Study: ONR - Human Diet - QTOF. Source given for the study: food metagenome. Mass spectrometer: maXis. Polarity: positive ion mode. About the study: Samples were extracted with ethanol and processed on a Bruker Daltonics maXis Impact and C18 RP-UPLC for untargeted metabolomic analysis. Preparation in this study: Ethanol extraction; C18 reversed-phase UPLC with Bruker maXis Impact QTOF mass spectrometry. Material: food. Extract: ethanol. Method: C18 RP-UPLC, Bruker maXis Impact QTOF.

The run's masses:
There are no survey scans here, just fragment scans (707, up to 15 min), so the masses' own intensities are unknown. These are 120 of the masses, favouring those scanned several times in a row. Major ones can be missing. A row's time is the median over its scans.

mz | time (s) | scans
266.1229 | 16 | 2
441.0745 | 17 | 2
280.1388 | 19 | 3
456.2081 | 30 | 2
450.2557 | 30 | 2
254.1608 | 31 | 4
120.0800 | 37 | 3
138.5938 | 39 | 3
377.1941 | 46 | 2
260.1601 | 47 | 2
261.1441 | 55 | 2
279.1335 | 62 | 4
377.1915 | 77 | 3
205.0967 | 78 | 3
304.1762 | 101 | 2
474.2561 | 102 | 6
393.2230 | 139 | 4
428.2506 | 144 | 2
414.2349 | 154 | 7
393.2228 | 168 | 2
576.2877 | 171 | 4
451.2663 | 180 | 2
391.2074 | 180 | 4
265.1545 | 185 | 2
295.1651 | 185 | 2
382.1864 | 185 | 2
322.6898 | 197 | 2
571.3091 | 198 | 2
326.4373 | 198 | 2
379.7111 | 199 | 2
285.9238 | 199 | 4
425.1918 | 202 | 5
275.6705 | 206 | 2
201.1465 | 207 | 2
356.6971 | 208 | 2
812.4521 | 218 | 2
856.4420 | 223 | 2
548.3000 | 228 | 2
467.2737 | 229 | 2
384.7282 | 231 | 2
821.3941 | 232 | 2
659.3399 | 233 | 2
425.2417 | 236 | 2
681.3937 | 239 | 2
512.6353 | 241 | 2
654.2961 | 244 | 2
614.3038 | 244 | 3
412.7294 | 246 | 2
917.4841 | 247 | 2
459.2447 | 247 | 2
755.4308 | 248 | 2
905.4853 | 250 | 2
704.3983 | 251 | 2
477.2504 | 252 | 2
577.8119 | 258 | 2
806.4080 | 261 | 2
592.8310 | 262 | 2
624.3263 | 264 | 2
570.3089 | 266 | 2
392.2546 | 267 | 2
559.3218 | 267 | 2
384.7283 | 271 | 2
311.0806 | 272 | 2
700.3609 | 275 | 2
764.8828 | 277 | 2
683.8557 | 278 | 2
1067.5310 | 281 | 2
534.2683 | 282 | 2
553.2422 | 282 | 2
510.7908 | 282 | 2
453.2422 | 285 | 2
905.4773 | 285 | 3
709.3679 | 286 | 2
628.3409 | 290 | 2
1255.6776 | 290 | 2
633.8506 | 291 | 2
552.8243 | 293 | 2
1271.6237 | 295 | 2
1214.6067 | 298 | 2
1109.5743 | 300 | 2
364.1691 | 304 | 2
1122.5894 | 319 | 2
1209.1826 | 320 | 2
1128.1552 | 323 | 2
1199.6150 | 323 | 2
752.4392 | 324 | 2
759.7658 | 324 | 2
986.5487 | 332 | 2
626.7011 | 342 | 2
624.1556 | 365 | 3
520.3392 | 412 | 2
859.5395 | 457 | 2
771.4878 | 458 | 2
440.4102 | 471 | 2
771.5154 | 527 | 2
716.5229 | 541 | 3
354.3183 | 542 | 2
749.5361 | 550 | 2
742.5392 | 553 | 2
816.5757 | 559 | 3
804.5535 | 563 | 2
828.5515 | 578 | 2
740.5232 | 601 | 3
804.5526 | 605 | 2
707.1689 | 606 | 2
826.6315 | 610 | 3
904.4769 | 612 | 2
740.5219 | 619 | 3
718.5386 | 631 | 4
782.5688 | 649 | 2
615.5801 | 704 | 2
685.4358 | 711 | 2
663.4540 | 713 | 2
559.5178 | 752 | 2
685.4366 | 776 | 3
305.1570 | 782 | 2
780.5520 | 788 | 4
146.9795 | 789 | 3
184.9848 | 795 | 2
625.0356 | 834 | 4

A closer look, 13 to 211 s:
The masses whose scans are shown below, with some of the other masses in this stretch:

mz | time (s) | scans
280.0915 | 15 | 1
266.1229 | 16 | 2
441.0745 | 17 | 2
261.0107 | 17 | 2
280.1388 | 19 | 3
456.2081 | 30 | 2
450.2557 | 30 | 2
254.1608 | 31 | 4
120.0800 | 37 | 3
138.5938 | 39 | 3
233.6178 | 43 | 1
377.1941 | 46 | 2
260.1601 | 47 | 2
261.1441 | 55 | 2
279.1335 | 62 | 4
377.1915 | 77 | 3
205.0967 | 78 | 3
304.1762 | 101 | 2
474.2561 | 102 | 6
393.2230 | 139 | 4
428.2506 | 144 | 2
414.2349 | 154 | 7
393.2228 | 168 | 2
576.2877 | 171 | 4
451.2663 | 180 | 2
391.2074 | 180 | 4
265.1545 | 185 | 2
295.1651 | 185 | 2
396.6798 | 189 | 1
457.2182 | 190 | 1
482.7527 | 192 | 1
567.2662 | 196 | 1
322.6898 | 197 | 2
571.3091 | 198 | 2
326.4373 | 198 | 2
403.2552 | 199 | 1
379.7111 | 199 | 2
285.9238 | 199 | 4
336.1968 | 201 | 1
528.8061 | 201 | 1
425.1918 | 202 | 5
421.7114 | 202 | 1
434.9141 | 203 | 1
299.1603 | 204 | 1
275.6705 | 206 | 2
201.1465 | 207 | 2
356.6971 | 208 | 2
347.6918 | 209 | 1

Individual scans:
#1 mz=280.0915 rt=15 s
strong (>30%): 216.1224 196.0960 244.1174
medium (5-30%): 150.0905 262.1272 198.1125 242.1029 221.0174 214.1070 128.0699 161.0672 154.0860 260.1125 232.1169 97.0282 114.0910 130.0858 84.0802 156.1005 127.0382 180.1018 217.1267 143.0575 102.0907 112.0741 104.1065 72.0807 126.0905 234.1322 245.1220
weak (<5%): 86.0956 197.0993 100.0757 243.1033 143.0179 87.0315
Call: Composition C8H20NNaO6P+; not identified further. A better scan would help confirm this.

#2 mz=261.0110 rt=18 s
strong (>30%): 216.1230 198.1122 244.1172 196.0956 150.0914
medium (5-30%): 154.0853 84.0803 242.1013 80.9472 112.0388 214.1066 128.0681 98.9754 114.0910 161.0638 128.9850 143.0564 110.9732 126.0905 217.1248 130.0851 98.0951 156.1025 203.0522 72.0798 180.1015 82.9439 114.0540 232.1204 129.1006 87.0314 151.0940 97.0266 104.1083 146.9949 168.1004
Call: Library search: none. No confident formula. Losses from the precursor: C6H12O6 to 80.9472.

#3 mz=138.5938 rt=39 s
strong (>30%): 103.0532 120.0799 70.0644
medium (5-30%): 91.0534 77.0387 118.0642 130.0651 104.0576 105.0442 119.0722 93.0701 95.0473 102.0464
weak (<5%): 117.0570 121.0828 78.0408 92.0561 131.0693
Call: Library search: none. No confident formula.

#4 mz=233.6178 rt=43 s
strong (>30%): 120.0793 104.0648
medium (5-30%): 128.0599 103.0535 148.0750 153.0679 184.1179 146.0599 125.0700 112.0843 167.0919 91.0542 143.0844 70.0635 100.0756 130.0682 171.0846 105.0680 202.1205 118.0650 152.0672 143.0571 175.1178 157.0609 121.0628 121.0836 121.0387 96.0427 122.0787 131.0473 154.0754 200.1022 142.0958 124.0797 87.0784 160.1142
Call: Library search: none. No confident formula.

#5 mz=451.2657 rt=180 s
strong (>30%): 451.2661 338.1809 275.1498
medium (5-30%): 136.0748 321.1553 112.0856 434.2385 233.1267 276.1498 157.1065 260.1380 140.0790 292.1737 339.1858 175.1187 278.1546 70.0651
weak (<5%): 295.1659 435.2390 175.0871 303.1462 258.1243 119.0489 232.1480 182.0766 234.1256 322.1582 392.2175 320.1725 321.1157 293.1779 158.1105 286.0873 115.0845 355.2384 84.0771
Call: Tentatively Arg-Tyr-Ile, CCC(C)C(NC(=O)C(Cc1ccc(O)cc1)NC(=O)C(N)CCCN=C(N)N)C(=O)O or a related isomer (C21H34N6O5, [M+H]+). Class: Polypeptides.
Ranked candidates for C21H34N6O5 [M+H]+:
  5% Arg-Tyr-Ile, CCC(C)C(NC(=O)C(Cc1ccc(O)cc1)NC(=O)C(N)CCCN=C(N)N)C(=O)O
  5% Arg-Tyr-Leu, CC(C)CC(NC(=O)C(Cc1ccc(O)cc1)NC(=O)C(N)CCCN=C(N)N)C(=O)O
  90% something else
Peak formulas, by exact mass:
  70.0651 = C4H8N+
  112.0856 = C5H10N3+
  119.0489 = C8H7O+
  136.0748 = C8H10NO+
  157.1065 = C6H13N4O+
  175.1187 = C6H15N4O2+
  182.0766 = C4H12N3O5+
  233.1267 = C13H17N2O2+
  234.1256 = C17H16N+
  260.1380 = C14H18N3O2+
  275.1498 = C14H19N4O2+
  292.1737 = C14H22N5O2+
  321.1157 = C14H17N4O5+
  321.1553 = C15H21N4O4+
  338.1809 = C15H24N5O4+
  392.2175 = C20H30N3O5+ loss of CH5N3
  434.2385 = C21H32N5O5+ loss of NH3
  451.2661 = C21H35N6O5+ precursor

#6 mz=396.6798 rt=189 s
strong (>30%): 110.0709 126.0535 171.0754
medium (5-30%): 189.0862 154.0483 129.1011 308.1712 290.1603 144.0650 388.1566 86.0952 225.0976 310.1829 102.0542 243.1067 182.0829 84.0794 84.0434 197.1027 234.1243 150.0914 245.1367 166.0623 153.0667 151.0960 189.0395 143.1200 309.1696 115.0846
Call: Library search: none. No confident formula. Low-mass fragments fit 150.0914 C9H12NO+, 144.0650 C6H10NO3+, 102.0542 C4H8NO2+, 86.0952 C5H12N+, 84.0794 C5H10N+, 84.0434 C4H6NO+.

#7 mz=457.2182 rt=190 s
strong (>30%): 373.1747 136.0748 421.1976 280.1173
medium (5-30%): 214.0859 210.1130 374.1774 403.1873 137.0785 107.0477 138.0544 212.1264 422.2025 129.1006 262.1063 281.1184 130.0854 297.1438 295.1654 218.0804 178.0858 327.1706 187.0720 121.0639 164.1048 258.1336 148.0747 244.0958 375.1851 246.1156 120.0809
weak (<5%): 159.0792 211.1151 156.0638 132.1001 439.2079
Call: C21H33N2O9+; most likely C21H32N2O9 as [M+H]+. No structure assigned. Class: Carboxylic acids and derivatives.
Peak formulas, by exact mass:
  107.0477 = C7H7O+
  120.0809 = C8H10N+
  121.0639 = C8H9O+
  129.1006 = C6H13N2O+
  130.0854 = C6H12NO2+
  136.0748 = C8H10NO+
  138.0544 = C7H8NO2+
  148.0747 = C9H10NO+
  156.0638 = C7H10NO3+
  159.0792 = C11H11O+
  178.0858 = C10H12NO2+
  210.1130 = C14H14N2+•
  212.1264 = C11H18NO3+
  214.0859 = C13H12NO2+
  218.0804 = C12H12NO3+
  244.0958 = C14H14NO3+
  258.1336 = C12H20NO5+
  262.1063 = C14H16NO4+
  280.1173 = C14H18NO5+
  295.1654 = C15H23N2O4+
  297.1438 = C14H21N2O5+
  327.1706 = C19H23N2O3+
  373.1747 = C20H25N2O5+
  421.1976 = C21H29N2O7+ loss of 2 H2O
  439.2079 = C21H31N2O8+ loss of H2O

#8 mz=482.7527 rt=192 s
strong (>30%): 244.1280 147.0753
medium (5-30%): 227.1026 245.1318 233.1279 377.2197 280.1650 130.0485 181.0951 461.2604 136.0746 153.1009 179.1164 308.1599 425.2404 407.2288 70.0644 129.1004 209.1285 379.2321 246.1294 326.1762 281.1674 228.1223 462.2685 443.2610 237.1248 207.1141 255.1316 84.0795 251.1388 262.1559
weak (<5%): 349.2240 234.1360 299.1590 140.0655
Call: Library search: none. No confident formula. Low-mass fragments fit 147.0753 C5H11N2O3+, 84.0795 C5H10N+, 70.0644 C4H8N+.

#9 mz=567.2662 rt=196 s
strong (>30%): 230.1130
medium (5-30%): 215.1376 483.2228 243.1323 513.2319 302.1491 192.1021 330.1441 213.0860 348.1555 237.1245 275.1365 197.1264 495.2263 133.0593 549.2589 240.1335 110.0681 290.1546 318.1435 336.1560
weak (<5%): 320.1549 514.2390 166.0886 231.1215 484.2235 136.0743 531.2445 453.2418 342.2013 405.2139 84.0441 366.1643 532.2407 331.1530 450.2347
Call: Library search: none. Ranked ion formulas (unconfirmed): C29H40N2NaO8+, score 0.09. Losses from the precursor: 3 H2O to 513.2319.

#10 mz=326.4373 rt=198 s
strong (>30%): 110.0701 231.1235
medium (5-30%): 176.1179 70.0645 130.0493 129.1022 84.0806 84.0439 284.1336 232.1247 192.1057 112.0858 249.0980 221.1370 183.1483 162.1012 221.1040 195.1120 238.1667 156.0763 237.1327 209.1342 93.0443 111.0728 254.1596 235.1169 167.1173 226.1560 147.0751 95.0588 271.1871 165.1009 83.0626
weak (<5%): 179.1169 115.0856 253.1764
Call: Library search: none. No confident formula. Low-mass fragments fit 112.0858 C5H10N3+, 110.0701 C5H8N3+, 93.0443 C5H5N2+, 84.0806 C5H10N+, 84.0439 C4H6NO+, 70.0645 C4H8N+. Possible markers: 110.0701 (histidine immonium), 84.0806 (lysine or pipecolate immonium), 70.0645 (proline immonium).

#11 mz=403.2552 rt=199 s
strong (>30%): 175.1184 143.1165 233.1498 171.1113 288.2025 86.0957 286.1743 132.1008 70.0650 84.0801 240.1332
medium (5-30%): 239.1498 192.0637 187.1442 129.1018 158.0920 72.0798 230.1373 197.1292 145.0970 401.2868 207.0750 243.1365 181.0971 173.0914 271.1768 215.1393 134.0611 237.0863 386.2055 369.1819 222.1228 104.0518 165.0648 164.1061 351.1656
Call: Best ion formula, uncertain: C18H35N4O6+.
Peak formulas, by exact mass:
  70.0650 = C4H8N+
  72.0798 = C4H10N+
  84.0801 = C5H10N+
  86.0957 = C5H12N+
  129.1018 = C6H13N2O+
  132.1008 = C6H14NO2+
  143.1165 = C7H15N2O+
  145.0970 = C6H13N2O2+
  158.0920 = C6H12N3O2+
  164.1061 = C10H14NO+
  165.0648 = C8H9N2O2+
  171.1113 = C8H15N2O2+
  173.0914 = C7H13N2O3+
  175.1184 = C6H15N4O2+
  181.0971 = C9H13N2O2+
  187.1442 = C9H19N2O2+
  192.0637 = C10H10NO3+
  207.0750 = C10H11N2O3+
  215.1393 = C10H19N2O3+
  222.1228 = C13H18O3+•
  230.1373 = C11H20NO4+
  233.1498 = C10H21N2O4+
  239.1498 = C11H19N4O2+
  240.1332 = C11H18N3O3+
  243.1365 = C16H19O2+
  286.1743 = C13H24N3O4+

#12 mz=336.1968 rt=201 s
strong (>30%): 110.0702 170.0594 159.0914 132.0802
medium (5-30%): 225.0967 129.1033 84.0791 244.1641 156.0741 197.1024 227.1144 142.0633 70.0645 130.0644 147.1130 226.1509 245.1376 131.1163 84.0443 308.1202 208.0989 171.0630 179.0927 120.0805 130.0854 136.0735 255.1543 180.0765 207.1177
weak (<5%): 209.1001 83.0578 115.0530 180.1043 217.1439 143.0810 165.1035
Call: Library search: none. No confident formula. Low-mass fragments fit 132.0802 C9H10N+, 130.0644 C9H8N+, 120.0805 C8H10N+, 110.0702 C5H8N3+, 84.0443 C4H6NO+, 70.0645 C4H8N+. Possible markers: 110.0702 (histidine immonium).

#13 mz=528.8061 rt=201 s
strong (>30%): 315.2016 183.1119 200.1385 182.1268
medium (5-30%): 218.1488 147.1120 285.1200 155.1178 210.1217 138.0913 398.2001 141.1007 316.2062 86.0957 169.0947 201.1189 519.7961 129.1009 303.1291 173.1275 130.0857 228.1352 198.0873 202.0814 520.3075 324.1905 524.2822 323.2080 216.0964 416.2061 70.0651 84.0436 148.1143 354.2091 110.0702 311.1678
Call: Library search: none. No confident formula. Low-mass fragments fit 155.1178 C8H15N2O+, 138.0913 C8H12NO+, 110.0702 C5H8N3+, 86.0957 C5H12N+, 84.0436 C4H6NO+, 70.0651 C4H8N+.

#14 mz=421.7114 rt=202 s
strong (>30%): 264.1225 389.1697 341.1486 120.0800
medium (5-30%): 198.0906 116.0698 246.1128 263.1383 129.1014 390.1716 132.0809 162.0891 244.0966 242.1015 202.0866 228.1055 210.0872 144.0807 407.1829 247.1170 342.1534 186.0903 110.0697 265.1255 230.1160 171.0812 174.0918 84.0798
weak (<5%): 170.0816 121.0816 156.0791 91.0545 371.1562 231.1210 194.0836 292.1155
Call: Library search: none. No confident formula. Low-mass fragments fit 144.0807 C10H10N+, 132.0809 C9H10N+, 120.0800 C8H10N+, 116.0698 C5H10NO2+, 84.0798 C5H10N+. Possible markers: 120.0800 (phenylalanine immonium).

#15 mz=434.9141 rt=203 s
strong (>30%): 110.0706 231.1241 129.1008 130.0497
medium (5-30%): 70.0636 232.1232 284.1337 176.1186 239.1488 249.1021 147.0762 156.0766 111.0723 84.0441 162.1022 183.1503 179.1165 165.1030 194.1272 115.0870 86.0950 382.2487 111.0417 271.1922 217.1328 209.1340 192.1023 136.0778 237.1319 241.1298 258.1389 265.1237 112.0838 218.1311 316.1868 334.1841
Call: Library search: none. No confident formula. Low-mass fragments fit 130.0497 C5H8NO3+, 115.0870 C5H11N2O+, 86.0950 C5H12N+, 84.0441 C4H6NO+.

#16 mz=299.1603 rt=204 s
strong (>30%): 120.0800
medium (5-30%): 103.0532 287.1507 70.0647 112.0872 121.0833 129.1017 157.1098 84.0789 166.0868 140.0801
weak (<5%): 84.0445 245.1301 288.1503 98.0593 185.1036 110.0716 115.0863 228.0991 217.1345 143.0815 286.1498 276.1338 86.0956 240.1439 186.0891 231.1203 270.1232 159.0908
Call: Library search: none. Ranked ion formulas (unconfirmed): C14H23N2O5+, score 0.18. Low-mass fragments fit 120.0800 C8H10N+, 103.0532 C8H7+, 70.0647 C4H8N+. Possible markers: 120.0800 (phenylalanine immonium).

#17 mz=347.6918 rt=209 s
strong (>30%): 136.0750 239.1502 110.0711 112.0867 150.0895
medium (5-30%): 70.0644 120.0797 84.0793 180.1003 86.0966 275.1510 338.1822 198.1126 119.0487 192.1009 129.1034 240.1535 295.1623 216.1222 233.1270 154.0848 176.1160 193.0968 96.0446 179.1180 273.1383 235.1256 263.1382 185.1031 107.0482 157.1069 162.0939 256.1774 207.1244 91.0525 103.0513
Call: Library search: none. No confident formula. Low-mass fragments fit 120.0797 C8H10N+, 96.0446 C5H6NO+, 86.0966 C5H12N+, 84.0793 C5H10N+, 70.0644 C4H8N+. Possible markers: 120.0797 (phenylalanine immonium), 86.0966 (leucine or isoleucine immonium), 84.0793 (lysine or pipecolate immonium).

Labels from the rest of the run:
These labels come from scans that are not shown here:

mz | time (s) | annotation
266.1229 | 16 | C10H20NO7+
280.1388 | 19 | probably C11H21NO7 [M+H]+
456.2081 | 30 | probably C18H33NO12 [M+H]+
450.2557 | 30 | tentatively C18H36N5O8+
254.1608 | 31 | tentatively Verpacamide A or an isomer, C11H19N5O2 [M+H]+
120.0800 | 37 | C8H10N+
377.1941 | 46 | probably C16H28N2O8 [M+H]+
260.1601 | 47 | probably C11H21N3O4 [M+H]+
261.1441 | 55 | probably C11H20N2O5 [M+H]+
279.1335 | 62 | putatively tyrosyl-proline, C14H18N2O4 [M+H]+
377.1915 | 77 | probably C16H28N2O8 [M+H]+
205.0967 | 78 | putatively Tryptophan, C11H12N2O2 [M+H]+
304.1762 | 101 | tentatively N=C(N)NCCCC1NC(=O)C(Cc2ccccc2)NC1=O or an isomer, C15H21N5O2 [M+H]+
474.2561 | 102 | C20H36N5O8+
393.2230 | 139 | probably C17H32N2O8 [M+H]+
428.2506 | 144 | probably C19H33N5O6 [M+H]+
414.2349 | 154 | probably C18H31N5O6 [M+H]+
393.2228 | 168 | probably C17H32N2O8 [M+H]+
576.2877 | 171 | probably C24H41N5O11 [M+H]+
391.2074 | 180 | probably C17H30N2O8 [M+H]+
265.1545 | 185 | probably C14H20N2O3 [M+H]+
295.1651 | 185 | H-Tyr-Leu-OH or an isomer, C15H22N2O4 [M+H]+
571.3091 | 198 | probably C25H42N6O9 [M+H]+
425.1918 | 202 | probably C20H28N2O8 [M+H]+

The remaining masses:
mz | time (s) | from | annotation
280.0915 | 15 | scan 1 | probably C8H20NNaO6P+
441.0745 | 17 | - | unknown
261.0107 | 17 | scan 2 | unknown
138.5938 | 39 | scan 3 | unknown
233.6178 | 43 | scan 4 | unknown
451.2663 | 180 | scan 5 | tentatively Arg-Tyr-Ile or an isomer, C21H34N6O5 [M+H]+
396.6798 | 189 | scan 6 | unknown
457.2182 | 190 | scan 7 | probably C21H32N2O9 [M+H]+
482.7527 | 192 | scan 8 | unknown
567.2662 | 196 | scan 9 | unknown
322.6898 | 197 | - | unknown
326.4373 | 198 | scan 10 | unknown
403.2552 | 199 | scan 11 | tentatively C18H35N4O6+
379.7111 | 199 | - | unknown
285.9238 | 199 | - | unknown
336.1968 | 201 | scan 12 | unknown
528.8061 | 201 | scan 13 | unknown
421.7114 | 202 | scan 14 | unknown
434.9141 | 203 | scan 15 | unknown
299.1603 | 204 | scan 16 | unknown
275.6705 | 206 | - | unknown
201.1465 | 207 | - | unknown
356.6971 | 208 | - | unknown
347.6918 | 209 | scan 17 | unknown